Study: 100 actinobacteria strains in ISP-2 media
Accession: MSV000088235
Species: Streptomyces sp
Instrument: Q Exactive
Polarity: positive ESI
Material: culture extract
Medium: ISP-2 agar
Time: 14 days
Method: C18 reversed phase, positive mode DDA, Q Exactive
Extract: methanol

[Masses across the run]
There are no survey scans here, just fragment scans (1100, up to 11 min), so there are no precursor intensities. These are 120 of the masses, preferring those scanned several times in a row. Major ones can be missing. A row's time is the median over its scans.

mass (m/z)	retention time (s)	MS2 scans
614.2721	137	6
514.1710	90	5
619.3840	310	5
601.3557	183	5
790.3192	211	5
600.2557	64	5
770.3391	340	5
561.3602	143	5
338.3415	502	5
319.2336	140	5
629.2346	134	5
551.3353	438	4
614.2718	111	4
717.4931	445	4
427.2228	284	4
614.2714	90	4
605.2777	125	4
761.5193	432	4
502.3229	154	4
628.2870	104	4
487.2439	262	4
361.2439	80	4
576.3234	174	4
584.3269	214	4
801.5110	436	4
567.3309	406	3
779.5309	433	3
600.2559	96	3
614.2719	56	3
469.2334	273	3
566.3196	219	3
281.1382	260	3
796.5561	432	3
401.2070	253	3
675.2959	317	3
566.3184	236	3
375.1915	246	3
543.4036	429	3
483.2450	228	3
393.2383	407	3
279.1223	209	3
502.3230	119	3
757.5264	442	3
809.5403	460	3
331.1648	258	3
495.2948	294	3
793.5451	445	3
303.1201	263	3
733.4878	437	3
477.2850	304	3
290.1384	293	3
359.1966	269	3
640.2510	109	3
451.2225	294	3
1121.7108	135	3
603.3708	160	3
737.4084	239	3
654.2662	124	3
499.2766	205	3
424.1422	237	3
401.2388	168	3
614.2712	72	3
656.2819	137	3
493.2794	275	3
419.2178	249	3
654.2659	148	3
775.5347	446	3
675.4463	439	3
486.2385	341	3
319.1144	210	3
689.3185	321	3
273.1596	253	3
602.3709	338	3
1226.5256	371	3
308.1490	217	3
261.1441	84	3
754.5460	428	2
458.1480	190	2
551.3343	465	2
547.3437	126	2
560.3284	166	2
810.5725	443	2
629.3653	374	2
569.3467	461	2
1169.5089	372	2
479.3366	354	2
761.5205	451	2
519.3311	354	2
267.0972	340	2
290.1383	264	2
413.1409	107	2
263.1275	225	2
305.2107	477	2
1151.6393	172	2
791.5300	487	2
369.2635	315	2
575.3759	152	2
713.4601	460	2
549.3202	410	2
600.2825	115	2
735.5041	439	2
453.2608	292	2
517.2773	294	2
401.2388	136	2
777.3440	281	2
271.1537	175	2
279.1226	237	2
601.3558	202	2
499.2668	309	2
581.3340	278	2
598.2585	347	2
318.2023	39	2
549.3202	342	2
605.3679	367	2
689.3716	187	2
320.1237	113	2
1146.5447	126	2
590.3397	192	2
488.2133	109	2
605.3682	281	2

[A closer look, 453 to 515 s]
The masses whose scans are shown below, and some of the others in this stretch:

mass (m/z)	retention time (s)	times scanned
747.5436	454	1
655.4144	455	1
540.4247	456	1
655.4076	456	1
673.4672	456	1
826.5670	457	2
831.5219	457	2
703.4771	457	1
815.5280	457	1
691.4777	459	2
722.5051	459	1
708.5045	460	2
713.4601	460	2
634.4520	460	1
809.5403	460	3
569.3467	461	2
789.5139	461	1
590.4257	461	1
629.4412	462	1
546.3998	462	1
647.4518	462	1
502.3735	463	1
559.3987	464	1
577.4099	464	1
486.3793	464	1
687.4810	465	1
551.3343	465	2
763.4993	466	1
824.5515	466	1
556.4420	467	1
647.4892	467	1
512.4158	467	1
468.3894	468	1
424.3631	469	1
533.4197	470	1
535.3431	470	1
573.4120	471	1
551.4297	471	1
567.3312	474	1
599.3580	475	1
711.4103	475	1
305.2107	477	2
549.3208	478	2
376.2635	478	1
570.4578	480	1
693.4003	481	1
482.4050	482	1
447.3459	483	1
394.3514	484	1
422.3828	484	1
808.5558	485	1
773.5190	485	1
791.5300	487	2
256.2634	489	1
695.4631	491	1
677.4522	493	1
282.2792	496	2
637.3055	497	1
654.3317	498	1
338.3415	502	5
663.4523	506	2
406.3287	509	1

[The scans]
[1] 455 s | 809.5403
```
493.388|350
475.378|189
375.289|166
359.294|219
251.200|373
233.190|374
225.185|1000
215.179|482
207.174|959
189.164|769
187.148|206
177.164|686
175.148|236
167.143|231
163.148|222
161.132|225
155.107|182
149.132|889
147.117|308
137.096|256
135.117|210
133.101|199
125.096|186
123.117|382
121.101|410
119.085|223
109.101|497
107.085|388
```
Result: Ion C45H77O12+, likely [M+H]+ of C45H76O12; structure open. Confidence 0.97.
Peak formulas, by exact mass: 493.388 C30H53O5+ | 475.378 C30H51O4+ | 375.289 C24H39O3+ | 359.294 C24H39O2+ | 251.200 C16H27O2+ | 233.190 C16H25O+ | 225.185 C14H25O2+ | 215.179 C16H23+ | 207.174 C14H23O+ | 189.164 C14H21+ | 187.148 C14H19+ | 177.164 C13H21+ | 175.148 C13H19+ | 167.143 C11H19O+ | 163.148 C12H19+ | 161.132 C12H17+ | 155.107 C9H15O2+ | 149.132 C11H17+ | 147.117 C11H15+ | 137.096 C9H13O+ | 135.117 C10H15+ | 133.101 C10H13+ | 125.096 C8H13O+ | 123.117 C9H15+ | 121.101 C9H13+ | 119.085 C9H11+ | 109.101 C8H13+ | 107.085 C8H11+

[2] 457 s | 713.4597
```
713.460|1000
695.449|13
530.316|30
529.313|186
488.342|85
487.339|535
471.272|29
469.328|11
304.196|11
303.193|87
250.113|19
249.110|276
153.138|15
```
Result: Ion C40H66NaO9+, likely [M+Na]+ of C40H66O9; structure open. This ion alone may not settle the call. Confidence 0.91.
Peak formulas, by exact mass: 713.460 C40H66NaO9+ (precursor) | 529.313 C29H46NaO7+ | 487.339 C28H48NaO5+ | 303.193 C17H28NaO3+ | 249.110 C12H18NaO4+

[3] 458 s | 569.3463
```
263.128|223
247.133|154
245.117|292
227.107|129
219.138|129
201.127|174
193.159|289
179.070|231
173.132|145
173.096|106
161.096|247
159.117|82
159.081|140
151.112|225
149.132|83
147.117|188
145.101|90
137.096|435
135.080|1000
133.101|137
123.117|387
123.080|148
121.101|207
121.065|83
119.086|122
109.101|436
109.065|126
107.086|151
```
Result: Composition C34H49O7+; not identified further. Confidence 1.00.
Peak formulas, by exact mass: 263.128 C15H19O4+ | 247.133 C15H19O3+ | 245.117 C15H17O3+ | 227.107 C15H15O2+ | 219.138 C14H19O2+ | 201.127 C14H17O+ | 193.159 C13H21O+ | 179.070 C10H11O3+ | 173.132 C13H17+ | 173.096 C12H13O+ | 161.096 C11H13O+ | 159.117 C12H15+ | 159.081 C11H11O+ | 151.112 C10H15O+ | 149.132 C11H17+ | 147.117 C11H15+ | 145.101 C11H13+ | 137.096 C9H13O+ | 135.080 C9H11O+ | 133.101 C10H13+ | 123.117 C9H15+ | 121.101 C9H13+ | 121.065 C8H9O+ | 119.086 C9H11+ | 109.101 C8H13+ | 109.065 C7H9O+ | 107.086 C8H11+

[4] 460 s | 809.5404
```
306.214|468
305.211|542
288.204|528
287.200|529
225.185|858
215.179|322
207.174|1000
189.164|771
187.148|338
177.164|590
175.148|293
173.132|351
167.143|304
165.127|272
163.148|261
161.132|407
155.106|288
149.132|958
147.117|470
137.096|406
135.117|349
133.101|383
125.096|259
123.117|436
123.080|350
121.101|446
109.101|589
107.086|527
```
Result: Ion C45H77O12+, likely [M+H]+ of C45H76O12; structure open. Confidence 0.96.
Peak formulas, by exact mass: 305.211 C19H29O3+ | 287.200 C19H27O2+ | 225.185 C14H25O2+ | 215.179 C16H23+ | 207.174 C14H23O+ | 189.164 C14H21+ | 187.148 C14H19+ | 177.164 C13H21+ | 175.148 C13H19+ | 173.132 C13H17+ | 167.143 C11H19O+ | 165.127 C11H17O+ | 163.148 C12H19+ | 161.132 C12H17+ | 155.106 C9H15O2+ | 149.132 C11H17+ | 147.117 C11H15+ | 137.096 C9H13O+ | 135.117 C10H15+ | 133.101 C10H13+ | 125.096 C8H13O+ | 123.117 C9H15+ | 121.101 C9H13+ | 109.101 C8H13+ | 107.086 C8H11+

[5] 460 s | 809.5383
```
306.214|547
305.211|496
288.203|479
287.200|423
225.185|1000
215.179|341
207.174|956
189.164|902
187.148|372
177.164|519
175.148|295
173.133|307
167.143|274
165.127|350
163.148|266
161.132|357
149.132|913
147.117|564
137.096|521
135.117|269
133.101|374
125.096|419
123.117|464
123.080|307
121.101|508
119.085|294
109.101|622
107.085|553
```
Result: Ion C45H77O12+, likely [M+H]+ of C45H76O12; structure open. Confidence 0.97.
Peak formulas, by exact mass: 305.211 C19H29O3+ | 287.200 C19H27O2+ | 225.185 C14H25O2+ | 215.179 C16H23+ | 207.174 C14H23O+ | 189.164 C14H21+ | 187.148 C14H19+ | 177.164 C13H21+ | 175.148 C13H19+ | 173.133 C13H17+ | 167.143 C11H19O+ | 165.127 C11H17O+ | 163.148 C12H19+ | 161.132 C12H17+ | 149.132 C11H17+ | 147.117 C11H15+ | 137.096 C9H13O+ | 135.117 C10H15+ | 133.101 C10H13+ | 125.096 C8H13O+ | 123.117 C9H15+ | 121.101 C9H13+ | 119.085 C9H11+ | 109.101 C8H13+ | 107.085 C8H11+

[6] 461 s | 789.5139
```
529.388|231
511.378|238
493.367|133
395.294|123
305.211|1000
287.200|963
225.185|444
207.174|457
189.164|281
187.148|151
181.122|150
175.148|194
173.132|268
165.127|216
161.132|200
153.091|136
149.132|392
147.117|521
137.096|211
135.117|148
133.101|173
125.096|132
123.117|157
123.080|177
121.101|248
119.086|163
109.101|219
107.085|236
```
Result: Ion C45H73O11+, likely [M+H]+ of C45H72O11; structure open. Confidence 0.98.
Peak formulas, by exact mass: 529.388 C33H53O5+ | 511.378 C33H51O4+ | 493.367 C33H49O3+ | 395.294 C27H39O2+ | 305.211 C19H29O3+ | 287.200 C19H27O2+ | 225.185 C14H25O2+ | 207.174 C14H23O+ | 189.164 C14H21+ | 187.148 C14H19+ | 181.122 C11H17O2+ | 175.148 C13H19+ | 173.132 C13H17+ | 165.127 C11H17O+ | 161.132 C12H17+ | 153.091 C9H13O2+ | 149.132 C11H17+ | 147.117 C11H15+ | 137.096 C9H13O+ | 135.117 C10H15+ | 133.101 C10H13+ | 125.096 C8H13O+ | 123.117 C9H15+ | 121.101 C9H13+ | 119.086 C9H11+ | 109.101 C8H13+ | 107.085 C8H11+

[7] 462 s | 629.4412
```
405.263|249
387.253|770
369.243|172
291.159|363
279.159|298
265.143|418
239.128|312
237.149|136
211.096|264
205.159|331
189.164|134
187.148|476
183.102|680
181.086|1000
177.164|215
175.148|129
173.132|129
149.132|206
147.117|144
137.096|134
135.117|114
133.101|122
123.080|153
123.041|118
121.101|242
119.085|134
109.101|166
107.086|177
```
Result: Ion formula probably C38H61O7+. Confidence 0.59.
Peak formulas, by exact mass: 405.263 C24H37O5+ | 387.253 C24H35O4+ | 369.243 C24H33O3+ | 291.159 C17H23O4+ | 279.159 C16H23O4+ | 265.143 C15H21O4+ | 239.128 C13H19O4+ | 237.149 C14H21O3+ | 211.096 C11H15O4+ | 205.159 C14H21O+ | 189.164 C14H21+ | 187.148 C14H19+ | 183.102 C10H15O3+ | 181.086 C10H13O3+ | 177.164 C13H21+ | 175.148 C13H19+ | 173.132 C13H17+ | 149.132 C11H17+ | 147.117 C11H15+ | 137.096 C9H13O+ | 135.117 C10H15+ | 133.101 C10H13+ | 121.101 C9H13+ | 119.085 C9H11+ | 109.101 C8H13+ | 107.086 C8H11+

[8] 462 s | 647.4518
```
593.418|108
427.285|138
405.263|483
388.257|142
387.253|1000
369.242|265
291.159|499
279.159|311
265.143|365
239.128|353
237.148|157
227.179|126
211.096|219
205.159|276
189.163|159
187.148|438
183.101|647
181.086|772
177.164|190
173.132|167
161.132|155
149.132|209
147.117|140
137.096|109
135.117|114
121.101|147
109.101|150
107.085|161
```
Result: Candidate ion formulas, none certain: C38H63O8+, score 0.74. The first would be C38H62O8 as [M+H]+. Under C38H63O8+: peaks explained: 593.418 C38H57O5+, 427.285 C27H39O4+, 405.263 C24H37O5+, 387.253 C24H35O4+, 369.242 C24H33O3+, 291.159 C17H23O4+, 279.159 C16H23O4+, 265.143 C15H21O4+, 239.128 C13H19O4+, 237.148 C14H21O3+, 227.179 C17H23+, 211.096 C11H15O4+, 205.159 C14H21O+, 189.163 C14H21+, 187.148 C14H19+, 183.101 C10H15O3+, 181.086 C10H13O3+, 177.164 C13H21+, 173.132 C13H17+, 161.132 C12H17+, 149.132 C11H17+, 147.117 C11H15+, 137.096 C9H13O+, 135.117 C10H15+, 121.101 C9H13+, 109.101 C8H13+, 107.085 C8H11+.

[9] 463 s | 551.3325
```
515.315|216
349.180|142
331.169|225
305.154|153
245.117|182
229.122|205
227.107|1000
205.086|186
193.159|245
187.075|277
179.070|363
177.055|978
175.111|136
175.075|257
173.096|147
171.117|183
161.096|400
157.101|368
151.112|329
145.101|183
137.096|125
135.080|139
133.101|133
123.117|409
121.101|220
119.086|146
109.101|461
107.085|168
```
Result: Candidate ion formulas, none certain: C29H47N2O8+, score 0.57; C27H52O9P+, score 0.31. Under C29H47N2O8+: fragment formulas: 245.117 C15H17O3+, 229.122 C15H17O2+, 227.107 C15H15O2+, 205.086 C12H13O3+, 193.159 C13H21O+, 187.075 C12H11O2+, 179.070 C10H11O3+, 177.055 C10H9O3+, 175.111 C12H15O+, 175.075 C11H11O2+, 173.096 C12H13O+, 171.117 C13H15+, 161.096 C11H13O+, 157.101 C12H13+, 151.112 C10H15O+, 145.101 C11H13+, 137.096 C9H13O+, 135.080 C9H11O+, 133.101 C10H13+, 123.117 C9H15+, 121.101 C9H13+, 119.086 C9H11+, 109.101 C8H13+, 107.085 C8H11+.

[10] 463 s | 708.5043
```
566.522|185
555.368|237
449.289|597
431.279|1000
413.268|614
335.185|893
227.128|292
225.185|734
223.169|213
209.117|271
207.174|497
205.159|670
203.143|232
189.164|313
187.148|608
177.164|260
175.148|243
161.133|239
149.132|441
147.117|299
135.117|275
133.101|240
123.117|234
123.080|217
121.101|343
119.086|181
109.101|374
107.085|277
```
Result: Comes out with scan 2, and together they fit one molecule, C40H66O9, as [M+Na]+ there and [M+NH4]+ here. The ion is then C40H70NO9+.
Peak formulas, by exact mass: 449.289 C26H41O6+ | 431.279 C26H39O5+ | 335.185 C19H27O5+ | 227.128 C12H19O4+ | 225.185 C14H25O2+ | 223.169 C14H23O2+ | 209.117 C12H17O3+ | 207.174 C14H23O+ | 205.159 C14H21O+ | 203.143 C14H19O+ | 189.164 C14H21+ | 187.148 C14H19+ | 177.164 C13H21+ | 175.148 C13H19+ | 161.133 C12H17+ | 149.132 C11H17+ | 147.117 C11H15+ | 135.117 C10H15+ | 133.101 C10H13+ | 123.117 C9H15+ | 121.101 C9H13+ | 119.086 C9H11+ | 109.101 C8H13+ | 107.085 C8H11+

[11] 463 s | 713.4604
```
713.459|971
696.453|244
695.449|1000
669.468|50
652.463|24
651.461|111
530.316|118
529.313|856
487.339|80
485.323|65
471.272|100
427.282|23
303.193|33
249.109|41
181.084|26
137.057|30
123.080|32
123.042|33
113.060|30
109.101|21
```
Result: Ion C40H66NaO9+, likely [M+Na]+ of C40H66O9; structure open. This ion alone may not settle the call. Confidence 0.91.
Peak formulas, by exact mass: 713.459 C40H66NaO9+ (precursor) | 695.449 C40H64NaO8+ (H2O lost) | 669.468 C39H66NaO7+ (CO2 lost) | 651.461 C39H64NaO6+ (CH2O3 lost) | 529.313 C29H46NaO7+ | 487.339 C28H48NaO5+ | 485.323 C28H46NaO5+ | 471.272 C26H40NaO6+ | 249.109 C12H18NaO4+

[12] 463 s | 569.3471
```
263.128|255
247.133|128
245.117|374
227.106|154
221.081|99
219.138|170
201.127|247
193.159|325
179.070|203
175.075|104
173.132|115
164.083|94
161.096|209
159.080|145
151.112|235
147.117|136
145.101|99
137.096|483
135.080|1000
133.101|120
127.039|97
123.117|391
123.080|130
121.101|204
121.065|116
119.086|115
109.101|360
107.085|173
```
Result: Composition C34H49O7+; not identified further. Confidence 1.00.
Peak formulas, by exact mass: 263.128 C15H19O4+ | 247.133 C15H19O3+ | 245.117 C15H17O3+ | 227.106 C15H15O2+ | 221.081 C12H13O4+ | 219.138 C14H19O2+ | 201.127 C14H17O+ | 193.159 C13H21O+ | 179.070 C10H11O3+ | 175.075 C11H11O2+ | 173.132 C13H17+ | 161.096 C11H13O+ | 159.080 C11H11O+ | 151.112 C10H15O+ | 147.117 C11H15+ | 145.101 C11H13+ | 137.096 C9H13O+ | 135.080 C9H11O+ | 133.101 C10H13+ | 127.039 C6H7O3+ | 123.117 C9H15+ | 121.101 C9H13+ | 121.065 C8H9O+ | 119.086 C9H11+ | 109.101 C8H13+ | 107.085 C8H11+

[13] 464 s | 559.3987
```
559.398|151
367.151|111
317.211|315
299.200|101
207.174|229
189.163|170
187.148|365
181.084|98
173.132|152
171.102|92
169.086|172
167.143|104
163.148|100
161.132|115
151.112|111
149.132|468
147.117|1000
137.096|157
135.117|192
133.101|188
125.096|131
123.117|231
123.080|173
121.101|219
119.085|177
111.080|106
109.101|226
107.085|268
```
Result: Composition C34H55O6+; not identified further. Confidence 0.97.
Peak formulas, by exact mass: 559.398 C34H55O6+ (precursor) | 317.211 C20H29O3+ | 299.200 C20H27O2+ | 207.174 C14H23O+ | 189.163 C14H21+ | 187.148 C14H19+ | 173.132 C13H17+ | 171.102 C9H15O3+ | 169.086 C9H13O3+ | 167.143 C11H19O+ | 163.148 C12H19+ | 161.132 C12H17+ | 151.112 C10H15O+ | 149.132 C11H17+ | 147.117 C11H15+ | 137.096 C9H13O+ | 135.117 C10H15+ | 133.101 C10H13+ | 125.096 C8H13O+ | 123.117 C9H15+ | 121.101 C9H13+ | 119.085 C9H11+ | 111.080 C7H11O+ | 109.101 C8H13+ | 107.085 C8H11+

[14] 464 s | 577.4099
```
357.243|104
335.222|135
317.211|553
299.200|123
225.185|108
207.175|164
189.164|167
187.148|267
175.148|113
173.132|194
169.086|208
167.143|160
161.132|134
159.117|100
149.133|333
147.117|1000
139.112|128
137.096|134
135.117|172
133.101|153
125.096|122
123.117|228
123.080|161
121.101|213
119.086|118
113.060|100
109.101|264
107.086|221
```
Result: Ion C34H57O7+, likely [M+H]+ of C34H56O7; structure open. Confidence 0.77.
Peak formulas, by exact mass: 357.243 C23H33O3+ | 335.222 C20H31O4+ | 317.211 C20H29O3+ | 299.200 C20H27O2+ | 225.185 C14H25O2+ | 207.175 C14H23O+ | 189.164 C14H21+ | 187.148 C14H19+ | 175.148 C13H19+ | 173.132 C13H17+ | 169.086 C9H13O3+ | 167.143 C11H19O+ | 161.132 C12H17+ | 159.117 C12H15+ | 149.133 C11H17+ | 147.117 C11H15+ | 139.112 C9H15O+ | 137.096 C9H13O+ | 135.117 C10H15+ | 133.101 C10H13+ | 125.096 C8H13O+ | 123.117 C9H15+ | 121.101 C9H13+ | 119.086 C9H11+ | 113.060 C6H9O2+ | 109.101 C8H13+ | 107.086 C8H11+

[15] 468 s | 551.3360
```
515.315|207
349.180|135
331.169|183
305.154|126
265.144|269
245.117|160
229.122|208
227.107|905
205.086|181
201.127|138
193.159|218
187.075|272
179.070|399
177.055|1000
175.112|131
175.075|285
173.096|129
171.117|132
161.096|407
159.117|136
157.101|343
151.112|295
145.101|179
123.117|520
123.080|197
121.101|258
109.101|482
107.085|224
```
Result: Ion C34H47O6+, likely [M+H]+ of C34H46O6; structure open. Confidence 0.95.
Peak formulas, by exact mass: 515.315 C34H43O4+ (2 H2O lost) | 349.180 C23H25O3+ | 331.169 C23H23O2+ | 305.154 C21H21O2+ | 265.144 C15H21O4+ | 245.117 C15H17O3+ | 229.122 C15H17O2+ | 227.107 C15H15O2+ | 205.086 C12H13O3+ | 201.127 C14H17O+ | 193.159 C13H21O+ | 187.075 C12H11O2+ | 179.070 C10H11O3+ | 177.055 C10H9O3+ | 175.112 C12H15O+ | 175.075 C11H11O2+ | 173.096 C12H13O+ | 171.117 C13H15+ | 161.096 C11H13O+ | 159.117 C12H15+ | 157.101 C12H13+ | 151.112 C10H15O+ | 145.101 C11H13+ | 123.117 C9H15+ | 121.101 C9H13+ | 109.101 C8H13+ | 107.085 C8H11+

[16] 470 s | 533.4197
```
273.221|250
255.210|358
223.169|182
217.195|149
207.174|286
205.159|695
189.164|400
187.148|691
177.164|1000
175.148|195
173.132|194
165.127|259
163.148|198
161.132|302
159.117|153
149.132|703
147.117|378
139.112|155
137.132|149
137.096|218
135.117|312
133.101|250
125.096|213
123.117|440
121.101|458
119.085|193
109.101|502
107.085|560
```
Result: Ion formula probably C33H57O5+. Confidence 0.79.
Peak formulas, by exact mass: 273.221 C19H29O+ | 255.210 C19H27+ | 223.169 C14H23O2+ | 217.195 C16H25+ | 207.174 C14H23O+ | 205.159 C14H21O+ | 189.164 C14H21+ | 187.148 C14H19+ | 177.164 C13H21+ | 175.148 C13H19+ | 173.132 C13H17+ | 165.127 C11H17O+ | 163.148 C12H19+ | 161.132 C12H17+ | 159.117 C12H15+ | 149.132 C11H17+ | 147.117 C11H15+ | 139.112 C9H15O+ | 137.132 C10H17+ | 137.096 C9H13O+ | 135.117 C10H15+ | 133.101 C10H13+ | 125.096 C8H13O+ | 123.117 C9H15+ | 121.101 C9H13+ | 119.085 C9H11+ | 109.101 C8H13+ | 107.085 C8H11+

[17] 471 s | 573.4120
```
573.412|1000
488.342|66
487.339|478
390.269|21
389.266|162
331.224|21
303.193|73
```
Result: Ion formula probably C33H58NaO6+. This ion alone may not settle the call. Confidence 0.81.
Peak formulas, by exact mass: 573.412 C33H58NaO6+ (precursor) | 487.339 C28H48NaO5+ (C5H10O lost) | 389.266 C22H38NaO4+ | 331.224 C19H32NaO3+ | 303.193 C17H28NaO3+

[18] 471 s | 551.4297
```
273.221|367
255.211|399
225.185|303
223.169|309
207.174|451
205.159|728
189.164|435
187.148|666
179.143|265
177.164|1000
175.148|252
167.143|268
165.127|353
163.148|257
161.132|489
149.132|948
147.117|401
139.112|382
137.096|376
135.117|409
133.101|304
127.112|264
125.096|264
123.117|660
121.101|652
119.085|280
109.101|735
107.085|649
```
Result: Ion formula probably C33H59O6+. Confidence 0.83.
Peak formulas, by exact mass: 273.221 C19H29O+ | 255.211 C19H27+ | 225.185 C14H25O2+ | 223.169 C14H23O2+ | 207.174 C14H23O+ | 205.159 C14H21O+ | 189.164 C14H21+ | 187.148 C14H19+ | 179.143 C12H19O+ | 177.164 C13H21+ | 175.148 C13H19+ | 167.143 C11H19O+ | 165.127 C11H17O+ | 163.148 C12H19+ | 161.132 C12H17+ | 149.132 C11H17+ | 147.117 C11H15+ | 139.112 C9H15O+ | 137.096 C9H13O+ | 135.117 C10H15+ | 133.101 C10H13+ | 127.112 C8H15O+ | 125.096 C8H13O+ | 123.117 C9H15+ | 121.101 C9H13+ | 119.085 C9H11+ | 109.101 C8H13+ | 107.085 C8H11+

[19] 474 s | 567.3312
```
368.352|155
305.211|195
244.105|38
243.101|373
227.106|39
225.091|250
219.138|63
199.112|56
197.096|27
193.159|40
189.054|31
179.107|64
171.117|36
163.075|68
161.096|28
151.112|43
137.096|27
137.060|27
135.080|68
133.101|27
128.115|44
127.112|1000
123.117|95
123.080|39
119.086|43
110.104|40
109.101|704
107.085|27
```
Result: Ion C34H47O7+, likely [M+H]+ of C34H46O7; structure open. Confidence 0.86.
Peak formulas, by exact mass: 305.211 C19H29O3+ | 243.101 C15H15O3+ | 225.091 C15H13O2+ | 219.138 C14H19O2+ | 199.112 C14H15O+ | 179.107 C11H15O2+ | 163.075 C10H11O2+ | 151.112 C10H15O+ | 135.080 C9H11O+ | 127.112 C8H15O+ | 123.117 C9H15+ | 119.086 C9H11+ | 109.101 C8H13+

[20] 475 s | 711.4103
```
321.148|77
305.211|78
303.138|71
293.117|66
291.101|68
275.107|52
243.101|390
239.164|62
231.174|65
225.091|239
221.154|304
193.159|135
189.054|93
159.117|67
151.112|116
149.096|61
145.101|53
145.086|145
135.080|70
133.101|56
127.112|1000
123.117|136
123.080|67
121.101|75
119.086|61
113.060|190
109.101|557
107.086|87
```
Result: Ion C41H59O10+, likely [M+H]+ of C41H58O10; structure open. Confidence 0.86.
Peak formulas, by exact mass: 321.148 C21H21O3+ | 305.211 C19H29O3+ | 303.138 C21H19O2+ | 293.117 C19H17O3+ | 291.101 C19H15O3+ | 275.107 C19H15O2+ | 243.101 C15H15O3+ | 239.164 C14H23O3+ | 231.174 C16H23O+ | 225.091 C15H13O2+ | 221.154 C14H21O2+ | 193.159 C13H21O+ | 189.054 C11H9O3+ | 159.117 C12H15+ | 151.112 C10H15O+ | 149.096 C10H13O+ | 145.101 C11H13+ | 145.086 C7H13O3+ | 135.080 C9H11O+ | 133.101 C10H13+ | 127.112 C8H15O+ | 123.117 C9H15+ | 121.101 C9H13+ | 119.086 C9H11+ | 113.060 C6H9O2+ | 109.101 C8H13+ | 107.086 C8H11+

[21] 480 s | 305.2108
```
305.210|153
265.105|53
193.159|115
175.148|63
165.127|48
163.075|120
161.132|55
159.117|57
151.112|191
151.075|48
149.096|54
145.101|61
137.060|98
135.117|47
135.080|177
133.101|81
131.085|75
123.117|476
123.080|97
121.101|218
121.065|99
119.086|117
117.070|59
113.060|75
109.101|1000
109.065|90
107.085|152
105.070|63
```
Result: Composition C19H29O3+; not identified further. Confidence 1.00.
Peak formulas, by exact mass: 305.210 C19H29O3+ (precursor) | 193.159 C13H21O+ | 175.148 C13H19+ | 165.127 C11H17O+ | 163.075 C10H11O2+ | 161.132 C12H17+ | 159.117 C12H15+ | 151.112 C10H15O+ | 151.075 C9H11O2+ | 149.096 C10H13O+ | 145.101 C11H13+ | 137.060 C8H9O2+ | 135.117 C10H15+ | 135.080 C9H11O+ | 133.101 C10H13+ | 131.085 C10H11+ | 123.117 C9H15+ | 121.101 C9H13+ | 121.065 C8H9O+ | 119.086 C9H11+ | 117.070 C9H9+ | 113.060 C6H9O2+ | 109.101 C8H13+ | 109.065 C7H9O+ | 107.085 C8H11+ | 105.070 C8H9+

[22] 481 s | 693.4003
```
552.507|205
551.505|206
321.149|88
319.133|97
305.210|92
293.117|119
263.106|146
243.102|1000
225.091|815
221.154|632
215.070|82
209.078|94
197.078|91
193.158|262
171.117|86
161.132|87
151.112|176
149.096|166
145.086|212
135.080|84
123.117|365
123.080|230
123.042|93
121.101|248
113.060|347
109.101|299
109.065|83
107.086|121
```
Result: Low-mass fragments fit 171.117 C13H15+, 161.132 C12H17+, 151.112 C10H15O+, 149.096 C10H13O+, 145.086 C7H13O3+, 135.080 C9H11O+, 123.117 C9H15+, 121.101 C9H13+, 113.060 C6H9O2+, 109.101 C8H13+, 109.065 C7H9O+, 107.086 C8H11+. Candidate ion formulas, none certain: C41H57O9+, score 0.26.

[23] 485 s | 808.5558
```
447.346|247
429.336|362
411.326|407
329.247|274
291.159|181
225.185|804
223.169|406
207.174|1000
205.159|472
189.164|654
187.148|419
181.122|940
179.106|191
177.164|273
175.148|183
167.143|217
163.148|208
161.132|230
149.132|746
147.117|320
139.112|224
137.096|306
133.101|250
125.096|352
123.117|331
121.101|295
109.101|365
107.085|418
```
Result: oligomycin A, CCC1C=CC=CCC(C)C(O)C(C)(O)C(=O)C(C)C(O)C(C)C(=O)C(C)C(O)C(C)C=CC(=O)OC2C(C)C(CC1)OC1(CCC(C)C(CC(C)O)O1)C2C or a close isomer (C45H74O11, [M+NH4]+). Confidence 1.00.
Structure candidates for C45H74O11 [M+NH4]+, most likely first: 0.10 oligomycin A, CCC1C=CC=CCC(C)C(O)C(C)(O)C(=O)C(C)C(O)C(C)C(=O)C(C)C(O)C(C)C=CC(=O)OC2C(C)C(CC1)OC1(CCC(C)C(CC(C)O)O1)C2C | 0.90 none of these
Peak formulas, by exact mass: 447.346 C28H47O4+ | 429.336 C28H45O3+ | 411.326 C28H43O2+ | 329.247 C22H33O2+ | 291.159 C17H23O4+ | 225.185 C14H25O2+ | 223.169 C14H23O2+ | 207.174 C14H23O+ | 205.159 C14H21O+ | 189.164 C14H21+ | 187.148 C14H19+ | 181.122 C11H17O2+ | 179.106 C11H15O2+ | 177.164 C13H21+ | 175.148 C13H19+ | 167.143 C11H19O+ | 163.148 C12H19+ | 161.132 C12H17+ | 149.132 C11H17+ | 147.117 C11H15+ | 139.112 C9H15O+ | 137.096 C9H13O+ | 133.101 C10H13+ | 125.096 C8H13O+ | 123.117 C9H15+ | 121.101 C9H13+ | 109.101 C8H13+ | 107.085 C8H11+

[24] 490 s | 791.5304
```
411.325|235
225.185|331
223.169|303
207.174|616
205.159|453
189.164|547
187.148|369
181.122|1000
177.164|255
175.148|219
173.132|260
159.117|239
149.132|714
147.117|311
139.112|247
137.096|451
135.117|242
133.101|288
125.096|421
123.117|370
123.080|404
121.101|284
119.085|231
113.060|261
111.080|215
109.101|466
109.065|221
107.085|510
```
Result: Appears at about the same time as scan 23, and together they fit one molecule, C45H74O11, as [M+NH4]+ there and [M+H]+ here. Formula C45H74O11, ion [M+H]+. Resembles oligomycin A (C1CC(CC)C=CC=CCC(C)C(O)C(C)(O)C(=O)C(C)C(O)C(C)C(=O)C(C)C(O)C(C)C=CC(=O)OC2C(C)C1OC1(CCC(C)C(CC(C)O)O1)C2C) but not peak for peak; possibly an isomer. Belongs to Phenylpropanoids and polyketides > Macrolides and analogues.
Peak formulas, by exact mass: 411.325 C28H43O2+ | 225.185 C14H25O2+ | 223.169 C14H23O2+ | 207.174 C14H23O+ | 205.159 C14H21O+ | 189.164 C14H21+ | 187.148 C14H19+ | 181.122 C11H17O2+ | 177.164 C13H21+ | 175.148 C13H19+ | 149.132 C11H17+ | 147.117 C11H15+ | 139.112 C9H15O+ | 137.096 C9H13O+ | 135.117 C10H15+ | 133.101 C10H13+ | 125.096 C8H13O+ | 123.117 C9H15+ | 121.101 C9H13+ | 113.060 C6H9O2+ | 109.101 C8H13+ | 109.065 C7H9O+ | 107.085 C8H11+

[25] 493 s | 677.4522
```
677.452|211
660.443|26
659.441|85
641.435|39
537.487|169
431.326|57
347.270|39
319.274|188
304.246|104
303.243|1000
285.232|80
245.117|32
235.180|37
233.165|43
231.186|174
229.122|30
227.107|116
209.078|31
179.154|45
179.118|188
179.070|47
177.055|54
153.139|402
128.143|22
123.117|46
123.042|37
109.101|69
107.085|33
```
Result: Low-mass fragments fit 153.139 C9H17N2+, 109.101 C8H13+.

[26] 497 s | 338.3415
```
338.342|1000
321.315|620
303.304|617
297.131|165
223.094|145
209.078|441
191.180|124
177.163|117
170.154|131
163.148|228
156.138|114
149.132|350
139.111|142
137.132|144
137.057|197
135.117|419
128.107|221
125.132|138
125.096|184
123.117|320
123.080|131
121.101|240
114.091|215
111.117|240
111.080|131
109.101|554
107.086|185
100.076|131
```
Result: Level 3: C22H43NO | [M+H]+ | FA 22:1 amide or isomer. Double-bond position and branching are not determined. Belongs to fatty acid amide.
Peak formulas, by exact mass: 338.342 C22H44NO+ (precursor) | 321.315 C22H41O+ (NH3 lost) | 303.304 C22H39+ (H2O + NH3 lost) | 177.163 C13H21+ | 170.154 C10H20NO+ | 163.148 C12H19+ | 156.138 C9H18NO+ | 149.132 C11H17+ | 139.111 C9H15O+ | 137.132 C10H17+ | 135.117 C10H15+ | 128.107 C7H14NO+ | 125.096 C8H13O+ | 123.117 C9H15+ | 121.101 C9H13+ | 114.091 C6H12NO+ | 111.117 C8H15+ | 109.101 C8H13+ | 107.086 C8H11+ | 100.076 C5H10NO+

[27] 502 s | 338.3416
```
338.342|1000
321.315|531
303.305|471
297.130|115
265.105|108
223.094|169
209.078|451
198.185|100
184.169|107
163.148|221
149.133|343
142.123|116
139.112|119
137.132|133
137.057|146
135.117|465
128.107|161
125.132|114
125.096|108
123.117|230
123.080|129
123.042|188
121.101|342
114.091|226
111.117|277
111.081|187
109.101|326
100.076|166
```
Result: C22H43NO, [M+H]+: FA 22:1 amide or an isomer (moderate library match). Double-bond position and branching are not determined.
Peak formulas, by exact mass: 338.342 C22H44NO+ (precursor) | 321.315 C22H41O+ (NH3 lost) | 303.305 C22H39+ (H2O + NH3 lost) | 198.185 C12H24NO+ | 184.169 C11H22NO+ | 163.148 C12H19+ | 149.133 C11H17+ | 142.123 C8H16NO+ | 139.112 C9H15O+ | 137.132 C10H17+ | 135.117 C10H15+ | 128.107 C7H14NO+ | 125.132 C9H17+ | 123.117 C9H15+ | 121.101 C9H13+ | 114.091 C6H12NO+ | 111.117 C8H15+ | 109.101 C8H13+

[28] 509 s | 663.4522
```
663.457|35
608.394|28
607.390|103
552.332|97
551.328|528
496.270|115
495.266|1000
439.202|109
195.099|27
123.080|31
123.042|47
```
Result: Putatively Tris(2,4-di-tert-butylphenyl)phosphate (C42H63O4P, [M+H]+): CC(C)(C)c1ccc(OP(=O)(Oc2ccc(C(C)(C)C)cc2C(C)(C)C)Oc2ccc(C(C)(C)C)cc2C(C)(C)C)c(C(C)(C)C)c1. Belongs to Organic phosphoric acids and derivatives.
Peak formulas, by exact mass: 663.457 C42H64O4P+ (precursor) | 607.390 C38H56O4P+ (C4H8 lost) | 551.328 C34H48O4P+ | 495.266 C30H40O4P+ | 439.202 C26H32O4P+

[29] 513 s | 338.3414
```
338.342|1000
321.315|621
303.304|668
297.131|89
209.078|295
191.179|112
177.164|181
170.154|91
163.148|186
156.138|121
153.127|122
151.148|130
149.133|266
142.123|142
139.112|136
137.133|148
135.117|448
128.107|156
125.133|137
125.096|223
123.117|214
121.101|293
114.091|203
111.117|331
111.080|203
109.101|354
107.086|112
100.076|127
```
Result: Tentative: FA 22:1 amide (C22H43NO, [M+H]+). Belongs to fatty acid amide.
Peak formulas, by exact mass: 338.342 C22H44NO+ (precursor) | 321.315 C22H41O+ (NH3 lost) | 303.304 C22H39+ (H2O + NH3 lost) | 177.164 C13H21+ | 170.154 C10H20NO+ | 163.148 C12H19+ | 156.138 C9H18NO+ | 153.127 C10H17O+ | 149.133 C11H17+ | 142.123 C8H16NO+ | 139.112 C9H15O+ | 137.133 C10H17+ | 135.117 C10H15+ | 128.107 C7H14NO+ | 125.096 C8H13O+ | 123.117 C9H15+ | 121.101 C9H13+ | 114.091 C6H12NO+ | 111.117 C8H15+ | 109.101 C8H13+ | 107.086 C8H11+ | 100.076 C5H10NO+

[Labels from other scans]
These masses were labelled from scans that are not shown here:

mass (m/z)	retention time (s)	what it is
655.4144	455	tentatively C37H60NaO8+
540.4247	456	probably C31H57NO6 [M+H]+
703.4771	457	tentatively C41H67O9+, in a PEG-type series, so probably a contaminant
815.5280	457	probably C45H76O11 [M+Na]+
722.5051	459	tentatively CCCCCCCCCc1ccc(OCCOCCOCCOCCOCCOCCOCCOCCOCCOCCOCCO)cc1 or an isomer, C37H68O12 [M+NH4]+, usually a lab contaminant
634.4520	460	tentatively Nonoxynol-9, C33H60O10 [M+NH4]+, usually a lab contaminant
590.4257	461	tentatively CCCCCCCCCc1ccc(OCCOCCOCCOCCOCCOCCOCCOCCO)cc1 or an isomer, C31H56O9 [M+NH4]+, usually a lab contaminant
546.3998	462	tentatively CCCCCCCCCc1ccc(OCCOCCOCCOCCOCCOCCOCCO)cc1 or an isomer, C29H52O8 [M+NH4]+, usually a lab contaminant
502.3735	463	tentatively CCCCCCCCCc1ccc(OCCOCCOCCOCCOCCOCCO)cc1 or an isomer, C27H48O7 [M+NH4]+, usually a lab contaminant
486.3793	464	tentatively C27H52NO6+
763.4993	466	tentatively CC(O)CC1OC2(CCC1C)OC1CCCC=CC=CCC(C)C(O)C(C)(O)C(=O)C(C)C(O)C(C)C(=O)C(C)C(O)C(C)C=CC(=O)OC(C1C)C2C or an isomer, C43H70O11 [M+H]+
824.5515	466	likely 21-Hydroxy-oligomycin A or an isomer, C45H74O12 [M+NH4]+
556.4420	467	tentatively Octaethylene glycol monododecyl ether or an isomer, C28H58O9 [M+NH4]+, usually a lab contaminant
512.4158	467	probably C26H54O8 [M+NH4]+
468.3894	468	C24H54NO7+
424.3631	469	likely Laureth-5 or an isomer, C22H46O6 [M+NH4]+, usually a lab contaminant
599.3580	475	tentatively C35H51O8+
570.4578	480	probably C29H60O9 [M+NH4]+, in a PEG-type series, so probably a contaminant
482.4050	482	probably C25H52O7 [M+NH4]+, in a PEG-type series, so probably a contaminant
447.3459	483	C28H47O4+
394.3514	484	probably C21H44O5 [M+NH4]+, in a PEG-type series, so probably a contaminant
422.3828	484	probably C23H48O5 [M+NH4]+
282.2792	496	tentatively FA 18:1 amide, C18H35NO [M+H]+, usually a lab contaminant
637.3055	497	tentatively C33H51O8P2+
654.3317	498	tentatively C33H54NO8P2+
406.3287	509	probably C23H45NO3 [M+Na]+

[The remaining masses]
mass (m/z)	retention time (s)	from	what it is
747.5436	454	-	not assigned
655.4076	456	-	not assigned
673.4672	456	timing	probably [M+H-H2O]+ of the molecule that gives 708.5045 (C40H66O9)
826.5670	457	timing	probably [M+NH4]+ of the molecule that gives 809.5403 (C45H76O12)
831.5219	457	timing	probably [M+Na]+ of the molecule that gives 809.5403 (C45H76O12)
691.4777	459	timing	probably [M+H]+ of the molecule that gives 708.5045 (C40H66O9)
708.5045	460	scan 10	probably C40H66O9 [M+NH4]+
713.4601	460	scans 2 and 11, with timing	probably [M+Na]+ of the molecule that gives 708.5045 (C40H66O9)
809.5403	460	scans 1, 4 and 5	probably C45H76O12 [M+H]+
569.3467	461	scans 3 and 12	C34H49O7+
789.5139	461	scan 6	probably C45H72O11 [M+H]+
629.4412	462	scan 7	tentatively C38H61O7+
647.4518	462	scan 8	not assigned
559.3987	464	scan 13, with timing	probably [M+H-H2O]+ of the molecule that gives 577.4099 (C34H56O7)
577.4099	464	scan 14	probably C34H56O7 [M+H]+
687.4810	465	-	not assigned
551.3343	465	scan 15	probably C34H46O6 [M+H]+
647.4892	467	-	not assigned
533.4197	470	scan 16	tentatively C33H57O5+
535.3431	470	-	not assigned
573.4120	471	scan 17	tentatively C33H58NaO6+
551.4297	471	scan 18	tentatively C33H59O6+
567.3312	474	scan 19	probably C34H46O7 [M+H]+
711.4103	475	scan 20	probably C41H58O10 [M+H]+
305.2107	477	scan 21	C19H29O3+
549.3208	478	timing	probably [M+H-H2O]+ of the molecule that gives 567.3312 (C34H46O7)
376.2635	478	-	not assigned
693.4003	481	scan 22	not assigned
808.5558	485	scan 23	oligomycin A or an isomer, C45H74O11 [M+NH4]+
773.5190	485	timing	probably [M+H-H2O]+ of the molecule that gives 808.5558 (oligomycin A or an isomer)
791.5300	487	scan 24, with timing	probably [M+H]+ of the molecule that gives 808.5558 (oligomycin A or an isomer)
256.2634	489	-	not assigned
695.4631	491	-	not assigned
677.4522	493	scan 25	not assigned
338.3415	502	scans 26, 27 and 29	tentatively FA 22:1 amide or an isomer, C22H43NO [M+H]+, usually a lab contaminant
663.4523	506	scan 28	putatively Tris(2,4-di-tert-butylphenyl)phosphate, C42H63O4P [M+H]+, usually a lab contaminant

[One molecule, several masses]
- At 460 s, 4 masses probably come from one molecule, C40H66O9: 708.5045 [M+NH4]+, 691.4777 [M+H]+, 713.4601 [M+Na]+ and 673.4672 [M+H-H2O]+.
- At 460 s, 3 masses probably come from one molecule, C45H76O12: 809.5403 [M+H]+, 831.5219 [M+Na]+ and 826.5670 [M+NH4]+.
- At 464 s, 2 masses probably come from one molecule, C34H56O7: 577.4099 [M+H]+ and 559.3987 [M+H-H2O]+.
- At 474 s, 2 masses probably come from one molecule, C34H46O7: 567.3312 [M+H]+ and 549.3208 [M+H-H2O]+.
- At 485 s, 3 masses probably come from one molecule, oligomycin A or an isomer (C45H74O11): 808.5558 [M+NH4]+, 791.5300 [M+H]+ and 773.5190 [M+H-H2O]+.